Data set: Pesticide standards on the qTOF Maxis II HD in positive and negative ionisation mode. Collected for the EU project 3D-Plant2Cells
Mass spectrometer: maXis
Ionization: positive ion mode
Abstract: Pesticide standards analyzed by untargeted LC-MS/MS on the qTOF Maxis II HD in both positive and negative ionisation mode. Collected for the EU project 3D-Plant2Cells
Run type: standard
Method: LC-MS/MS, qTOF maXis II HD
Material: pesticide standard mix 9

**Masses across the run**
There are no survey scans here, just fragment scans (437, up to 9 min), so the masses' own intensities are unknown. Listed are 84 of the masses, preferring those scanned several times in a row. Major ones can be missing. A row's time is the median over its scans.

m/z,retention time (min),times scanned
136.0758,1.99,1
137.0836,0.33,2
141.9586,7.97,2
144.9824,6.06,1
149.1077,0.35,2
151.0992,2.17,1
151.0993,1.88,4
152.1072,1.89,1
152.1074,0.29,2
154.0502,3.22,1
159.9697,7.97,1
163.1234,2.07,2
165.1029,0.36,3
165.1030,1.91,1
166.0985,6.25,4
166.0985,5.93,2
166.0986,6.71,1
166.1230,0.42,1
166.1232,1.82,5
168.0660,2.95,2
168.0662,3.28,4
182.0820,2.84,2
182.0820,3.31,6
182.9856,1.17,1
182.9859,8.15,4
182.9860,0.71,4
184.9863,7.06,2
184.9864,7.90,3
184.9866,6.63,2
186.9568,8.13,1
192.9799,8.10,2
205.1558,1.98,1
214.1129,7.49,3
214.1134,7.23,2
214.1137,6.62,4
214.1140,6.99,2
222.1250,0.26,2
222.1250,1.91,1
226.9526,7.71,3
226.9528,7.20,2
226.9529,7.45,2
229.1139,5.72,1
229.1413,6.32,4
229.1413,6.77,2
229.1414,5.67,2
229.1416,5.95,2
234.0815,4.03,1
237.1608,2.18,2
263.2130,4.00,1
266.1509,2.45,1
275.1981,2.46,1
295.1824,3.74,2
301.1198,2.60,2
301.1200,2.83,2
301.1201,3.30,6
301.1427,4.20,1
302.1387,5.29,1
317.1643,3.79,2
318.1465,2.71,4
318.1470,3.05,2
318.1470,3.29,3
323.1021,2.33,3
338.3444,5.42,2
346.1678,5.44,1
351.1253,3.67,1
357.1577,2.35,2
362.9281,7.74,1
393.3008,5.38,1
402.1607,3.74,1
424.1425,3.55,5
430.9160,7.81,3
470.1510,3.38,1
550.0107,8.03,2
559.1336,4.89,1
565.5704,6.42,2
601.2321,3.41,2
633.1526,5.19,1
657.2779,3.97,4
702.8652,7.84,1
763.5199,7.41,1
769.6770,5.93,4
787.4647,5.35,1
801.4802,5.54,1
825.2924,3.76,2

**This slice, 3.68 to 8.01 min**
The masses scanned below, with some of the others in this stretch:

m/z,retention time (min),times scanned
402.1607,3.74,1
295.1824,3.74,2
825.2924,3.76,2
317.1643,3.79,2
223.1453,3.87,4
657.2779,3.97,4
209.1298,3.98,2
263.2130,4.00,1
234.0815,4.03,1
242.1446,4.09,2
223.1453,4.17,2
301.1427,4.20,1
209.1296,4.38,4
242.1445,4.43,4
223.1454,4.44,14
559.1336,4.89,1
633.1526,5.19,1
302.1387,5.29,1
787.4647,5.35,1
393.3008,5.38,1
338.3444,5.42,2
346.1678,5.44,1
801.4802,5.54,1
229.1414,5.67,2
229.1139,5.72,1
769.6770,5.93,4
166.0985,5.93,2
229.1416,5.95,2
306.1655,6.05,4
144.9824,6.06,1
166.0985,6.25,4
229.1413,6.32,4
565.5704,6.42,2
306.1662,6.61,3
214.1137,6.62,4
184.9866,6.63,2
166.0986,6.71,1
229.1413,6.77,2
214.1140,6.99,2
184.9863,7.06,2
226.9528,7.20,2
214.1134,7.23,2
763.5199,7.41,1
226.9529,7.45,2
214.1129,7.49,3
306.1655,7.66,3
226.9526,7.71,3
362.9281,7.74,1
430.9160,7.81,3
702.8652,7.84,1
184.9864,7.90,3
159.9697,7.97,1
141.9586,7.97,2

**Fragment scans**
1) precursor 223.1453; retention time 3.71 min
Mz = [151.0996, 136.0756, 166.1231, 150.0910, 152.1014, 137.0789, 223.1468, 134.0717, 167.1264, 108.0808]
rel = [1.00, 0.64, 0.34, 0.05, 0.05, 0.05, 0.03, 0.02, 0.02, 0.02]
Neutral formula C12H18N2O2 ([M+H]+); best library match Mexacarbate, SMILES CNC(=O)Oc1cc(C)c(N(C)C)c(C)c1.
Peak assignments:
  108.0808 C7H10N+
  136.0756 C8H10NO+ loss of C4H9NO
  150.0910 C9H12NO+ loss of C3H7NO
  151.0996 C9H13NO+•
  166.1231 C10H16NO+ (*Oc1cc(C)c(N(C)C)c(C)c1)
  223.1468 C12H19N2O2+ (precursor)

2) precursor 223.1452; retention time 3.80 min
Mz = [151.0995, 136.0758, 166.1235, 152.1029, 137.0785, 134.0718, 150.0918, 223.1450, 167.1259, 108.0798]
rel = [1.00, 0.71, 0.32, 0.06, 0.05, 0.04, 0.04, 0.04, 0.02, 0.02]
Mexacarbate, C12H18N2O2, [M+H]+, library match (level 2). SMILES CNC(=O)Oc1cc(C)c(N(C)C)c(C)c1.
Peak assignments:
  136.0758 C8H10NO+ loss of C4H9NO
  150.0918 C9H12NO+ loss of C3H7NO
  151.0995 C9H13NO+•
  166.1235 C10H16NO+ (*Oc1cc(C)c(N(C)C)c(C)c1)
  223.1450 C12H19N2O2+ (precursor)

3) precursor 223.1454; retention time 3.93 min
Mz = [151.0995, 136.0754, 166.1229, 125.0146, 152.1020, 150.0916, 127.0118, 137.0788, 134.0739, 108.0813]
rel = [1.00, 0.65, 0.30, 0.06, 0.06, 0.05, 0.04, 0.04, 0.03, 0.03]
Neutral formula C12H18N2O2 ([M+H]+); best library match Mexacarbate, SMILES CNC(=O)Oc1cc(C)c(N(C)C)c(C)c1.
Peak assignments:
  108.0813 C7H10N+
  136.0754 C8H10NO+ loss of C4H9NO
  150.0916 C9H12NO+ loss of C3H7NO
  151.0995 C9H13NO+•
  166.1229 C10H16NO+ (*Oc1cc(C)c(N(C)C)c(C)c1)

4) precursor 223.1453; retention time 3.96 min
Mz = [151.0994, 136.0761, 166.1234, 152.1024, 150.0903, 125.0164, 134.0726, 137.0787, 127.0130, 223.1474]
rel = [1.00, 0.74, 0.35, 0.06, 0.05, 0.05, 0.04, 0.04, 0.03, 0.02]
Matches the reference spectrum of Mexacarbate. Formula C12H18N2O2, ion [M+H]+, structure CNC(=O)Oc1cc(C)c(N(C)C)c(C)c1.
Peak assignments:
  136.0761 C8H10NO+ loss of C4H9NO
  151.0994 C9H13NO+•
  166.1234 C10H16NO+ (*Oc1cc(C)c(N(C)C)c(C)c1)

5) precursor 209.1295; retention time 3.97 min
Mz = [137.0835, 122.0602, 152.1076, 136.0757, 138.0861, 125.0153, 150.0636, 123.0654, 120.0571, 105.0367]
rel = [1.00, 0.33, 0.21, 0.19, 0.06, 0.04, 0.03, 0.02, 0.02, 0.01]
[M+H]+, C11H16N2O2, CNC(=O)Oc1ccc(N(C)C)c(C)c1, Aminocarb [level 2].
Peak assignments:
  122.0602 C7H8NO+ loss of C4H9NO
  136.0757 C8H10NO+ loss of C3H7NO
  137.0835 C8H11NO+•
  152.1076 C9H14NO+ (*Oc1ccc(N(C)C)c(C)c1)

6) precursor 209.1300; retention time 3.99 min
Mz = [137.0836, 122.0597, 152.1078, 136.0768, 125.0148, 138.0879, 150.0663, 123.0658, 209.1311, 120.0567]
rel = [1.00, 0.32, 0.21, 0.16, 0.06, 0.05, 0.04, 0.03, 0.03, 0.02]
Neutral formula C11H16N2O2 ([M+H]+); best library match Aminocarb, SMILES CNC(=O)Oc1ccc(N(C)C)c(C)c1.
Peak assignments:
  122.0597 C7H8NO+ loss of C4H9NO
  136.0768 C8H10NO+ loss of C3H7NO
  137.0836 C8H11NO+•
  152.1078 C9H14NO+ (*Oc1ccc(N(C)C)c(C)c1)
  209.1311 C11H17N2O2+ (precursor)

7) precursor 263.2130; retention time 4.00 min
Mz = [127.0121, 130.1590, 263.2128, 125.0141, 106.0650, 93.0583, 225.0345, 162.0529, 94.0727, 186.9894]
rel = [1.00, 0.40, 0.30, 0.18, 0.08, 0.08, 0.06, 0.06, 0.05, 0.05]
Low-mass fragments fit 130.1590 C8H20N+, 106.0650 C7H8N+. No confident formula. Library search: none.

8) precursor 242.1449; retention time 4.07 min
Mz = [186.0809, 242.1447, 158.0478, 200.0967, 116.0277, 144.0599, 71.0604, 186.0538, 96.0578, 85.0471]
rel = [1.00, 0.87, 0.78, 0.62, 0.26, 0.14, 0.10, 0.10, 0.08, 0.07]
[M+H]+ of C10H19N5S; best candidate, uncertain: Terbutryn, CCNc1nc(NC(C)(C)C)nc(SC)n1. Confidence 0.68.
Possible structures for C10H19N5S [M+H]+ (probability):
  Terbutryn, CCNc1nc(NC(C)(C)C)nc(SC)n1 0.68
  Prometryn, CSc1nc(NC(C)C)nc(NC(C)C)n1 0.19
  other 0.13
Peak assignments:
  71.0604 C3H7N2+
  116.0277 C3H6N3S+
  144.0599 C5H10N3S+ loss of C5H10N2
  186.0809 C6H12N5S+ loss of C4H8
  200.0967 C7H14N5S+ loss of C3H6
  242.1447 C10H20N5S+ (precursor)

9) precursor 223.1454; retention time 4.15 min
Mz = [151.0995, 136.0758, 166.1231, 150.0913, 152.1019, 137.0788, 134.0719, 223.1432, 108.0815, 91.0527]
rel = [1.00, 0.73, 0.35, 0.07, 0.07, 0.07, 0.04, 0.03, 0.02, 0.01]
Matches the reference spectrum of Mexacarbate. Formula C12H18N2O2, ion [M+H]+, structure Cc1cc(OC(=O)NC)cc(C)c1N(C)C.
Peak assignments:
  108.0815 C7H10N+
  136.0758 C8H10NO+ loss of C4H9NO
  150.0913 C9H12NO+ loss of C3H7NO
  151.0995 C9H13NO+•
  166.1231 C10H16NO+ (*Oc1cc(C)c(N(C)C)c(C)c1)
  223.1432 C12H19N2O2+ (precursor)

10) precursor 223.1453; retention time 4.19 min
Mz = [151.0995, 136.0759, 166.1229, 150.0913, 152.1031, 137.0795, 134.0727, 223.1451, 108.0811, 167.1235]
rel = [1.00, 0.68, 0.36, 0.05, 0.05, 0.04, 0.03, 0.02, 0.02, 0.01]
Mexacarbate, C12H18N2O2, [M+H]+, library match (level 2). SMILES CNC(=O)Oc1cc(C)c(N(C)C)c(C)c1.
Peak assignments:
  108.0811 C7H10N+
  136.0759 C8H10NO+ loss of C4H9NO
  150.0913 C9H12NO+ loss of C3H7NO
  151.0995 C9H13NO+•
  166.1229 C10H16NO+ (*Oc1cc(C)c(N(C)C)c(C)c1)
  223.1451 C12H19N2O2+ (precursor)

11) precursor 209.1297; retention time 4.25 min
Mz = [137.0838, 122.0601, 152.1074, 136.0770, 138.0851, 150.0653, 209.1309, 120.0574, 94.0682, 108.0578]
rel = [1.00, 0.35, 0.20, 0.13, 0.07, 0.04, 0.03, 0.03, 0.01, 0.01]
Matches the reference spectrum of Aminocarb. Formula C11H16N2O2, ion [M+H]+, structure CNC(=O)Oc1ccc(N(C)C)c(C)c1.
Peak assignments:
  122.0601 C7H8NO+ loss of C4H9NO
  136.0770 C8H10NO+ loss of C3H7NO
  137.0838 C8H11NO+•
  152.1074 C9H14NO+ (*Oc1ccc(N(C)C)c(C)c1)
  209.1309 C11H17N2O2+ (precursor)

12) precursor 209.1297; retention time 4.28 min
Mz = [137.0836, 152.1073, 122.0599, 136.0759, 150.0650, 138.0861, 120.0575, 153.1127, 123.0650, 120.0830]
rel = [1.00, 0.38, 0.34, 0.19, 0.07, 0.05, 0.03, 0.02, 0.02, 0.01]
Aminocarb, C11H16N2O2, [M+H]+, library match (level 2). SMILES O=C(NC)Oc1ccc(N(C)C)c(C)c1.
Peak assignments:
  122.0599 C7H8NO+ loss of C4H9NO
  136.0759 C8H10NO+ loss of C3H7NO
  137.0836 C8H11NO+•
  152.1073 C9H14NO+ (*Oc1ccc(N(C)C)c(C)c1)

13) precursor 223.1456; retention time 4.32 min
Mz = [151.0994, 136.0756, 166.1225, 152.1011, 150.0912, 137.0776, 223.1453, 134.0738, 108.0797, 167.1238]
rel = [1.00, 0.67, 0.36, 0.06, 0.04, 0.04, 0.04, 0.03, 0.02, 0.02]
[M+H]+ of Mexacarbate (C12H18N2O2); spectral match. CNC(=O)Oc1cc(C)c(N(C)C)c(C)c1.
Peak assignments:
  136.0756 C8H10NO+ loss of C4H9NO
  150.0912 C9H12NO+ loss of C3H7NO
  151.0994 C9H13NO+•
  166.1225 C10H16NO+ (*Oc1cc(C)c(N(C)C)c(C)c1)
  223.1453 C12H19N2O2+ (precursor)

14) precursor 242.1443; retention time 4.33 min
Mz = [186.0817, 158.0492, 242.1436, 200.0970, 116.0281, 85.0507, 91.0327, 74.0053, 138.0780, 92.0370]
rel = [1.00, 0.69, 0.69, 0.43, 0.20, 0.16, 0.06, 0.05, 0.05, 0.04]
[M+H]+ of C10H19N5S; best candidate, uncertain: Terbutryn, CCNc1nc(NC(C)(C)C)nc(SC)n1. Confidence 0.68.
Possible structures for C10H19N5S [M+H]+ (probability):
  Terbutryn, CCNc1nc(NC(C)(C)C)nc(SC)n1 0.68
  Prometryn, CSc1nc(NC(C)C)nc(NC(C)C)n1 0.19
  other 0.13
Peak assignments:
  74.0053 C2H4NS+
  91.0327 C2H7N2S+
  116.0281 C3H6N3S+
  138.0780 C5H8N5+
  186.0817 C6H12N5S+ loss of C4H8
  200.0970 C7H14N5S+ loss of C3H6
  242.1436 C10H20N5S+ (precursor)

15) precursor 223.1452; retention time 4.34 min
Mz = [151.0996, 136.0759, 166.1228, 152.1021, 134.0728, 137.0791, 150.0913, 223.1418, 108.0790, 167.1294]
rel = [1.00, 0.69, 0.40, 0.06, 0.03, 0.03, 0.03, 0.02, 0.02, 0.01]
C12H18N2O2, seen as [M+H]+. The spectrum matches Mexacarbate, CNC(=O)Oc1cc(C)c(N(C)C)c(C)c1 (MSI level 2).
Peak assignments:
  136.0759 C8H10NO+ loss of C4H9NO
  150.0913 C9H12NO+ loss of C3H7NO
  151.0996 C9H13NO+•
  166.1228 C10H16NO+ (*Oc1cc(C)c(N(C)C)c(C)c1)

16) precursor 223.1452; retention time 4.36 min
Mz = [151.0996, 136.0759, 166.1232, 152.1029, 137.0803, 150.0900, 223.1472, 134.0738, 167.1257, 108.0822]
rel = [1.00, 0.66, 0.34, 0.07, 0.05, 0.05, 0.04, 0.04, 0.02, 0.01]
[M+H]+ of Mexacarbate (C12H18N2O2); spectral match. CNC(=O)Oc1cc(C)c(N(C)C)c(C)c1.
Peak assignments:
  136.0759 C8H10NO+ loss of C4H9NO
  151.0996 C9H13NO+•
  166.1232 C10H16NO+ (*Oc1cc(C)c(N(C)C)c(C)c1)
  223.1472 C12H19N2O2+ (precursor)

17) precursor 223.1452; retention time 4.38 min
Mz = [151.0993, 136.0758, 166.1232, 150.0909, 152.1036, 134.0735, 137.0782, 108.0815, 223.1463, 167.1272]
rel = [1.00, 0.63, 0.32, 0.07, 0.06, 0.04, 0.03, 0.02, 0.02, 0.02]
Neutral formula C12H18N2O2 ([M+H]+); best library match Mexacarbate, SMILES CNC(=O)Oc1cc(C)c(N(C)C)c(C)c1.
Peak assignments:
  108.0815 C7H10N+
  136.0758 C8H10NO+ loss of C4H9NO
  150.0909 C9H12NO+ loss of C3H7NO
  151.0993 C9H13NO+•
  166.1232 C10H16NO+ (*Oc1cc(C)c(N(C)C)c(C)c1)
  223.1463 C12H19N2O2+ (precursor)

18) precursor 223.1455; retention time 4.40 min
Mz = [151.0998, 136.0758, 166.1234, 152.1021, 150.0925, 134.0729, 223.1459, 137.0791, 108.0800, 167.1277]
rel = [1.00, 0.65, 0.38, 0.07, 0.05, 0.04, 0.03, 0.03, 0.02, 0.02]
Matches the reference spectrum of Mexacarbate. Formula C12H18N2O2, ion [M+H]+, structure CNC(=O)Oc1cc(C)c(N(C)C)c(C)c1.
Peak assignments:
  136.0758 C8H10NO+ loss of C4H9NO
  150.0925 C9H12NO+ loss of C3H7NO
  151.0998 C9H13NO+•
  166.1234 C10H16NO+ (*Oc1cc(C)c(N(C)C)c(C)c1)
  223.1459 C12H19N2O2+ (precursor)

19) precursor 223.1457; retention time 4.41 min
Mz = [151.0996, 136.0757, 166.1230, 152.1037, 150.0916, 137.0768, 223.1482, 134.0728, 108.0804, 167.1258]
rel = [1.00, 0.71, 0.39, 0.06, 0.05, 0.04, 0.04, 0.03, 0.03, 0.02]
Neutral formula C12H18N2O2 ([M+H]+); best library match Mexacarbate, SMILES O=C(NC)Oc1cc(C)c(N(C)C)c(C)c1.
Peak assignments:
  108.0804 C7H10N+
  136.0757 C8H10NO+ loss of C4H9NO
  150.0916 C9H12NO+ loss of C3H7NO
  151.0996 C9H13NO+•
  166.1230 C10H16NO+ (*Oc1cc(C)c(N(C)C)c(C)c1)

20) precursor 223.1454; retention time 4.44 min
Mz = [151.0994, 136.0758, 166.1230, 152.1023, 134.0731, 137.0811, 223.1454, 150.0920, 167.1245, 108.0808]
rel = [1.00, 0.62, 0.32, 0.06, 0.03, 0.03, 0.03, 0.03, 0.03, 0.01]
C12H18N2O2, seen as [M+H]+. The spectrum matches Mexacarbate, c1c(OC(=O)NC)cc(C)c(N(C)C)c1C (MSI level 2).
Peak assignments:
  108.0808 C7H10N+
  136.0758 C8H10NO+ loss of C4H9NO
  150.0920 C9H12NO+ loss of C3H7NO
  151.0994 C9H13NO+•
  166.1230 C10H16NO+ (*Oc1cc(C)c(N(C)C)c(C)c1)
  223.1454 C12H19N2O2+ (precursor)

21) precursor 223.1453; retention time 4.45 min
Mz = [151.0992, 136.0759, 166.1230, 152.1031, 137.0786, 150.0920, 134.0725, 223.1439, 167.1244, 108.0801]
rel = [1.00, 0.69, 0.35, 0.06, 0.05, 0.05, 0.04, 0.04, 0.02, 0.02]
Level 2: Mexacarbate | C12H18N2O2 | [M+H]+ | CNC(=O)Oc1cc(C)c(N(C)C)c(C)c1.
Peak assignments:
  108.0801 C7H10N+
  136.0759 C8H10NO+ loss of C4H9NO
  150.0920 C9H12NO+ loss of C3H7NO
  151.0992 C9H13NO+•
  166.1230 C10H16NO+ (*Oc1cc(C)c(N(C)C)c(C)c1)
  223.1439 C12H19N2O2+ (precursor)

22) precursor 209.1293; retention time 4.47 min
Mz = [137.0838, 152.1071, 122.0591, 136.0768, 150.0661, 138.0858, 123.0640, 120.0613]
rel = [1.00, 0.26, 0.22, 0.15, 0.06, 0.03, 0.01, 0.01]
Neutral formula C11H16N2O2 ([M+H]+); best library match Aminocarb, SMILES CNC(=O)Oc1ccc(N(C)C)c(C)c1.
Peak assignments:
  136.0768 C8H10NO+ loss of C3H7NO
  137.0838 C8H11NO+•
  152.1071 C9H14NO+ (*Oc1ccc(N(C)C)c(C)c1)

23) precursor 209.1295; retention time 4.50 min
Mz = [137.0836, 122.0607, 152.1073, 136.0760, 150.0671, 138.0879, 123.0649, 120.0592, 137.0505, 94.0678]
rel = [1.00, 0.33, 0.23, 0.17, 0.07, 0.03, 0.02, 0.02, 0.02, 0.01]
Level 2: Aminocarb | C11H16N2O2 | [M+H]+ | N(C)(C)c1ccc(OC(=O)NC)cc1C.
Peak assignments:
  122.0607 C7H8NO+ loss of C4H9NO
  136.0760 C8H10NO+ loss of C3H7NO
  137.0836 C8H11NO+•
  152.1073 C9H14NO+ (*Oc1ccc(N(C)C)c(C)c1)

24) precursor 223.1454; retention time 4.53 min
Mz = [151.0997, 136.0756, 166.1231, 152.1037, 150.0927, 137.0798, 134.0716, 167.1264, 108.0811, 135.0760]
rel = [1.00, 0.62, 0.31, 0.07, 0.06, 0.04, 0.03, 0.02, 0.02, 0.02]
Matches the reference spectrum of Mexacarbate. Formula C12H18N2O2, ion [M+H]+, structure Cc1cc(OC(=O)NC)cc(C)c1N(C)C.
Peak assignments:
  108.0811 C7H10N+
  136.0756 C8H10NO+ loss of C4H9NO
  151.0997 C9H13NO+•
  166.1231 C10H16NO+ (*Oc1cc(C)c(N(C)C)c(C)c1)

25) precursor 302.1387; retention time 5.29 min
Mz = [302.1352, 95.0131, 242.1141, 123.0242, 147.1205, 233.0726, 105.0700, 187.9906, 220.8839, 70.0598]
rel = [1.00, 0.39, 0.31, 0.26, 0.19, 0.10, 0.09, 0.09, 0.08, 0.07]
Low-mass fragments fit 105.0700 C8H9+, 95.0131 C5H3O2+. No confident formula. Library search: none.

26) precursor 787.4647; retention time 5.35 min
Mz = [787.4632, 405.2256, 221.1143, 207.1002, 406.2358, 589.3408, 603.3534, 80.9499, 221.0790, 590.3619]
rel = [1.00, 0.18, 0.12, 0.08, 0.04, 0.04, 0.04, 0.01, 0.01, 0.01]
Tentative: Dinactin (C42H68O12, [M+Na]+), CCC1CC2CCC(O2)C(C)C(=O)OC(C)CC2CCC(O2)C(C)C(=O)OC(CC)CC2CCC(O2)C(C)C(=O)OC(C)CC2CCC(O2)C(C)C(=O)O1, or a close isomer.
Peak assignments:
  207.1002 C10H16NaO3+
  221.1143 C11H18NaO3+
  589.3408 C33H49O9+
  787.4632 C42H68NaO12+ (precursor)

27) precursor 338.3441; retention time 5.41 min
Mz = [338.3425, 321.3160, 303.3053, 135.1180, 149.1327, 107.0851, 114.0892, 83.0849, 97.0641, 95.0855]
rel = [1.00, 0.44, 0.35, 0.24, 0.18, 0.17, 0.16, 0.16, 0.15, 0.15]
C22H44NO+; most likely C22H43NO as [M+H]+. No structure assigned. Confidence 0.96.
Peak assignments:
  83.0849 C6H11+
  95.0855 C7H11+
  97.0641 C6H9O+
  107.0851 C8H11+
  135.1180 C10H15+
  149.1327 C11H17+
  303.3053 C22H39+ loss of H2O + NH3
  321.3160 C22H41O+ loss of NH3
  338.3425 C22H44NO+ (precursor)

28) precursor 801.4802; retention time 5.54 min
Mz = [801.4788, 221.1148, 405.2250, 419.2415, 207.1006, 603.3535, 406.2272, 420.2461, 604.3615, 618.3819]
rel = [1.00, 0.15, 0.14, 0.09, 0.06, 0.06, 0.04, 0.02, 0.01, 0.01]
Trinactin, C43H70O12, [M+Na]+, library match (level 2). SMILES CCC1CC2CCC(O2)C(C)C(=O)OC(CC)CC2CCC(O2)C(C)C(=O)OC(CC)CC2CCC(O2)C(C)C(=O)OC(C)CC2CCC(O2)C(C)C(=O)O1.
Peak assignments:
  207.1006 C10H16NaO3+
  221.1148 C11H18NaO3+
  405.2250 C21H34NaO6+
  801.4788 C43H70NaO12+ (precursor)

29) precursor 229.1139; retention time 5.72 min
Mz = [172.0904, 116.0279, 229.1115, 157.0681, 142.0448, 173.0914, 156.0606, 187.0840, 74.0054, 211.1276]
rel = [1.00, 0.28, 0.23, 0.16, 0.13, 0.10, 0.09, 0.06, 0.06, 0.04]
[M+H]+, C9H16N4OS, CNC(=O)N(C)c1nnc(C(C)(C)C)s1, Tebuthiuron [level 2].
Peak assignments:
  74.0054 C2H4NS+
  116.0279 C3H6N3S+
  172.0904 C7H14N3S+ (*N(C)c1nnc(C(C)(C)C)s1)
  229.1115 C9H17N4OS+ (precursor)

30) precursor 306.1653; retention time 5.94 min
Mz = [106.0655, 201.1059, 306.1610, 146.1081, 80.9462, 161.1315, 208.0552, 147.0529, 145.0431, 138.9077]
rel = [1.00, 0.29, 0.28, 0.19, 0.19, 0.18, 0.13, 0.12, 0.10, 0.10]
Low-mass fragments fit 106.0655 C7H8N+. No confident formula. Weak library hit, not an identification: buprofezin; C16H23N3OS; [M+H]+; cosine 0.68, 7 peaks.

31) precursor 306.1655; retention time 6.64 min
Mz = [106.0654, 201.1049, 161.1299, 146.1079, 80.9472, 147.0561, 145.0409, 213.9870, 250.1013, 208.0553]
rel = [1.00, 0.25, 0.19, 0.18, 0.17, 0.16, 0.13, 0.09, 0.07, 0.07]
[M+H]+ of C16H23N3OS: buprofezin, CC(C)N1C(=O)N(c2ccccc2)CSC1=NC(C)(C)C. Confidence 0.96.
Possible structures for C16H23N3OS [M+H]+ (probability):
  buprofezin, CC(C)N1C(=O)N(c2ccccc2)CSC1=NC(C)(C)C 0.96
  other 0.04
Peak assignments:
  106.0654 C7H8N+
  145.0409 C8H5N2O+
  147.0561 C8H7N2O+
  201.1049 C9H17N2OS+
  208.0553 C9H10N3OS+ loss of C7H14
  250.1013 C12H16N3OS+ (*N=C1SCN(c2ccccc2)C(=O)N1C(C)C)

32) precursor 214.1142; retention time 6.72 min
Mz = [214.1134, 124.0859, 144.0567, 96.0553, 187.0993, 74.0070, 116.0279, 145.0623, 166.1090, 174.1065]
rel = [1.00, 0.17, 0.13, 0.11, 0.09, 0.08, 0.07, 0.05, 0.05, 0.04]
Tentative composition C8H16N5S+. This spectrum alone may not be enough to confirm it.

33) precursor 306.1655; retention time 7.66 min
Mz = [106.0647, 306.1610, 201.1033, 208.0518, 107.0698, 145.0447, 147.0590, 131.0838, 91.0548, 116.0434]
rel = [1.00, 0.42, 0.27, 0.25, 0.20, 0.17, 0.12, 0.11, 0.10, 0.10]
Low-mass fragments fit 106.0647 C7H8N+, 91.0548 C7H7+. No confident formula. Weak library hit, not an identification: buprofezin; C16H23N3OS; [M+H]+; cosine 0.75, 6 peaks.

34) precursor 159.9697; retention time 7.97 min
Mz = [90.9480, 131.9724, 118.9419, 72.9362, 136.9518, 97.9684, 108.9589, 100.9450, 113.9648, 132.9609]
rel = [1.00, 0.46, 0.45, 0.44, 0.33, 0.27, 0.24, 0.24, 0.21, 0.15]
Reads as inorganic or metal-containing ion. Confidence 0.65.

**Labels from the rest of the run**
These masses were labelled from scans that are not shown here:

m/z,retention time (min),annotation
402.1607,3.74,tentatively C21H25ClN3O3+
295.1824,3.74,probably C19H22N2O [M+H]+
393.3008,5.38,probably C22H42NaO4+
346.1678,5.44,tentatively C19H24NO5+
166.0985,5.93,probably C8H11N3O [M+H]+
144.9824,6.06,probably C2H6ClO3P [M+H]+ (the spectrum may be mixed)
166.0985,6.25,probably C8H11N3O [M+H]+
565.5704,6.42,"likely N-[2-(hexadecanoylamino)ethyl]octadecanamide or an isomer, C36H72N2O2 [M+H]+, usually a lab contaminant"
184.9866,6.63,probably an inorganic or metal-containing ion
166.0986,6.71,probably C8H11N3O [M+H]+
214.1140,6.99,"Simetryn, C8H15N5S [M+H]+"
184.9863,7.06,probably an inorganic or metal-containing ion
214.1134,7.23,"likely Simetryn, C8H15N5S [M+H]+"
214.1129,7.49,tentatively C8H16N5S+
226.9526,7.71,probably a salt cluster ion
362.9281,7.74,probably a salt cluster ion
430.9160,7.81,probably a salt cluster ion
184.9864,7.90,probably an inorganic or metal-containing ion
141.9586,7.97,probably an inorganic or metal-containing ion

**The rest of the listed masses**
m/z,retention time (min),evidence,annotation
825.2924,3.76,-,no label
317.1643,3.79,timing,probably [M+Na]+ of the molecule that gives 295.1824 (C19H22N2O)
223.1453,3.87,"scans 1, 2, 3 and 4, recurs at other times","putatively Mexacarbate, C12H18N2O2 [M+H]+ (perhaps background, or a peak's tail)"
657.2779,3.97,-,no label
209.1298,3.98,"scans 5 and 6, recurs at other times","putatively Aminocarb, C11H16N2O2 [M+H]+ (perhaps background, or a peak's tail)"
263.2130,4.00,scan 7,no label
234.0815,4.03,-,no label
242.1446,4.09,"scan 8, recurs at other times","tentatively Terbutryn, C10H19N5S [M+H]+ (perhaps background, or a peak's tail)"
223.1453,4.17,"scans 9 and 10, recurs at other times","putatively Mexacarbate, C12H18N2O2 [M+H]+ (perhaps background, or a peak's tail)"
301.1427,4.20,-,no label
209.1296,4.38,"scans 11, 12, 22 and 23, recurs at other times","putatively Aminocarb, C11H16N2O2 [M+H]+ (perhaps background, or a peak's tail)"
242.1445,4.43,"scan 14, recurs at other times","tentatively Terbutryn, C10H19N5S [M+H]+ (perhaps background, or a peak's tail)"
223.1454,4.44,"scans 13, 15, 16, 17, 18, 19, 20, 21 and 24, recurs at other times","putatively Mexacarbate, C12H18N2O2 [M+H]+ (perhaps background, or a peak's tail)"
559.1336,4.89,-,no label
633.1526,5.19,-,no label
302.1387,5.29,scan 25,no label
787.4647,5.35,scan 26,"tentatively Dinactin or an isomer, C42H68O12 [M+Na]+"
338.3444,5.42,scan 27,probably C22H43NO [M+H]+
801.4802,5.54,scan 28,"putatively Trinactin, C43H70O12 [M+Na]+"
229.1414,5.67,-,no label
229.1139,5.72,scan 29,"putatively Tebuthiuron, C9H16N4OS [M+H]+"
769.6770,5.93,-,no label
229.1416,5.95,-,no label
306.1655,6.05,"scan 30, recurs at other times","no label (perhaps background, or a peak's tail)"
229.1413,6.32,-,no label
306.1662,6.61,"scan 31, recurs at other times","buprofezin, C16H23N3OS [M+H]+ (perhaps background, or a peak's tail)"
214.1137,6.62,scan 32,tentatively C8H16N5S+
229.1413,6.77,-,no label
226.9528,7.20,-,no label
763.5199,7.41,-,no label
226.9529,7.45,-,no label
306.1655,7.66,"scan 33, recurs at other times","no label (perhaps background, or a peak's tail)"
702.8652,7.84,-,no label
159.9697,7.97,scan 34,probably an inorganic or metal-containing ion

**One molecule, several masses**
- At 3.74 min, 2 masses probably come from one molecule, C19H22N2O: 295.1824 [M+H]+ and 317.1643 [M+Na]+.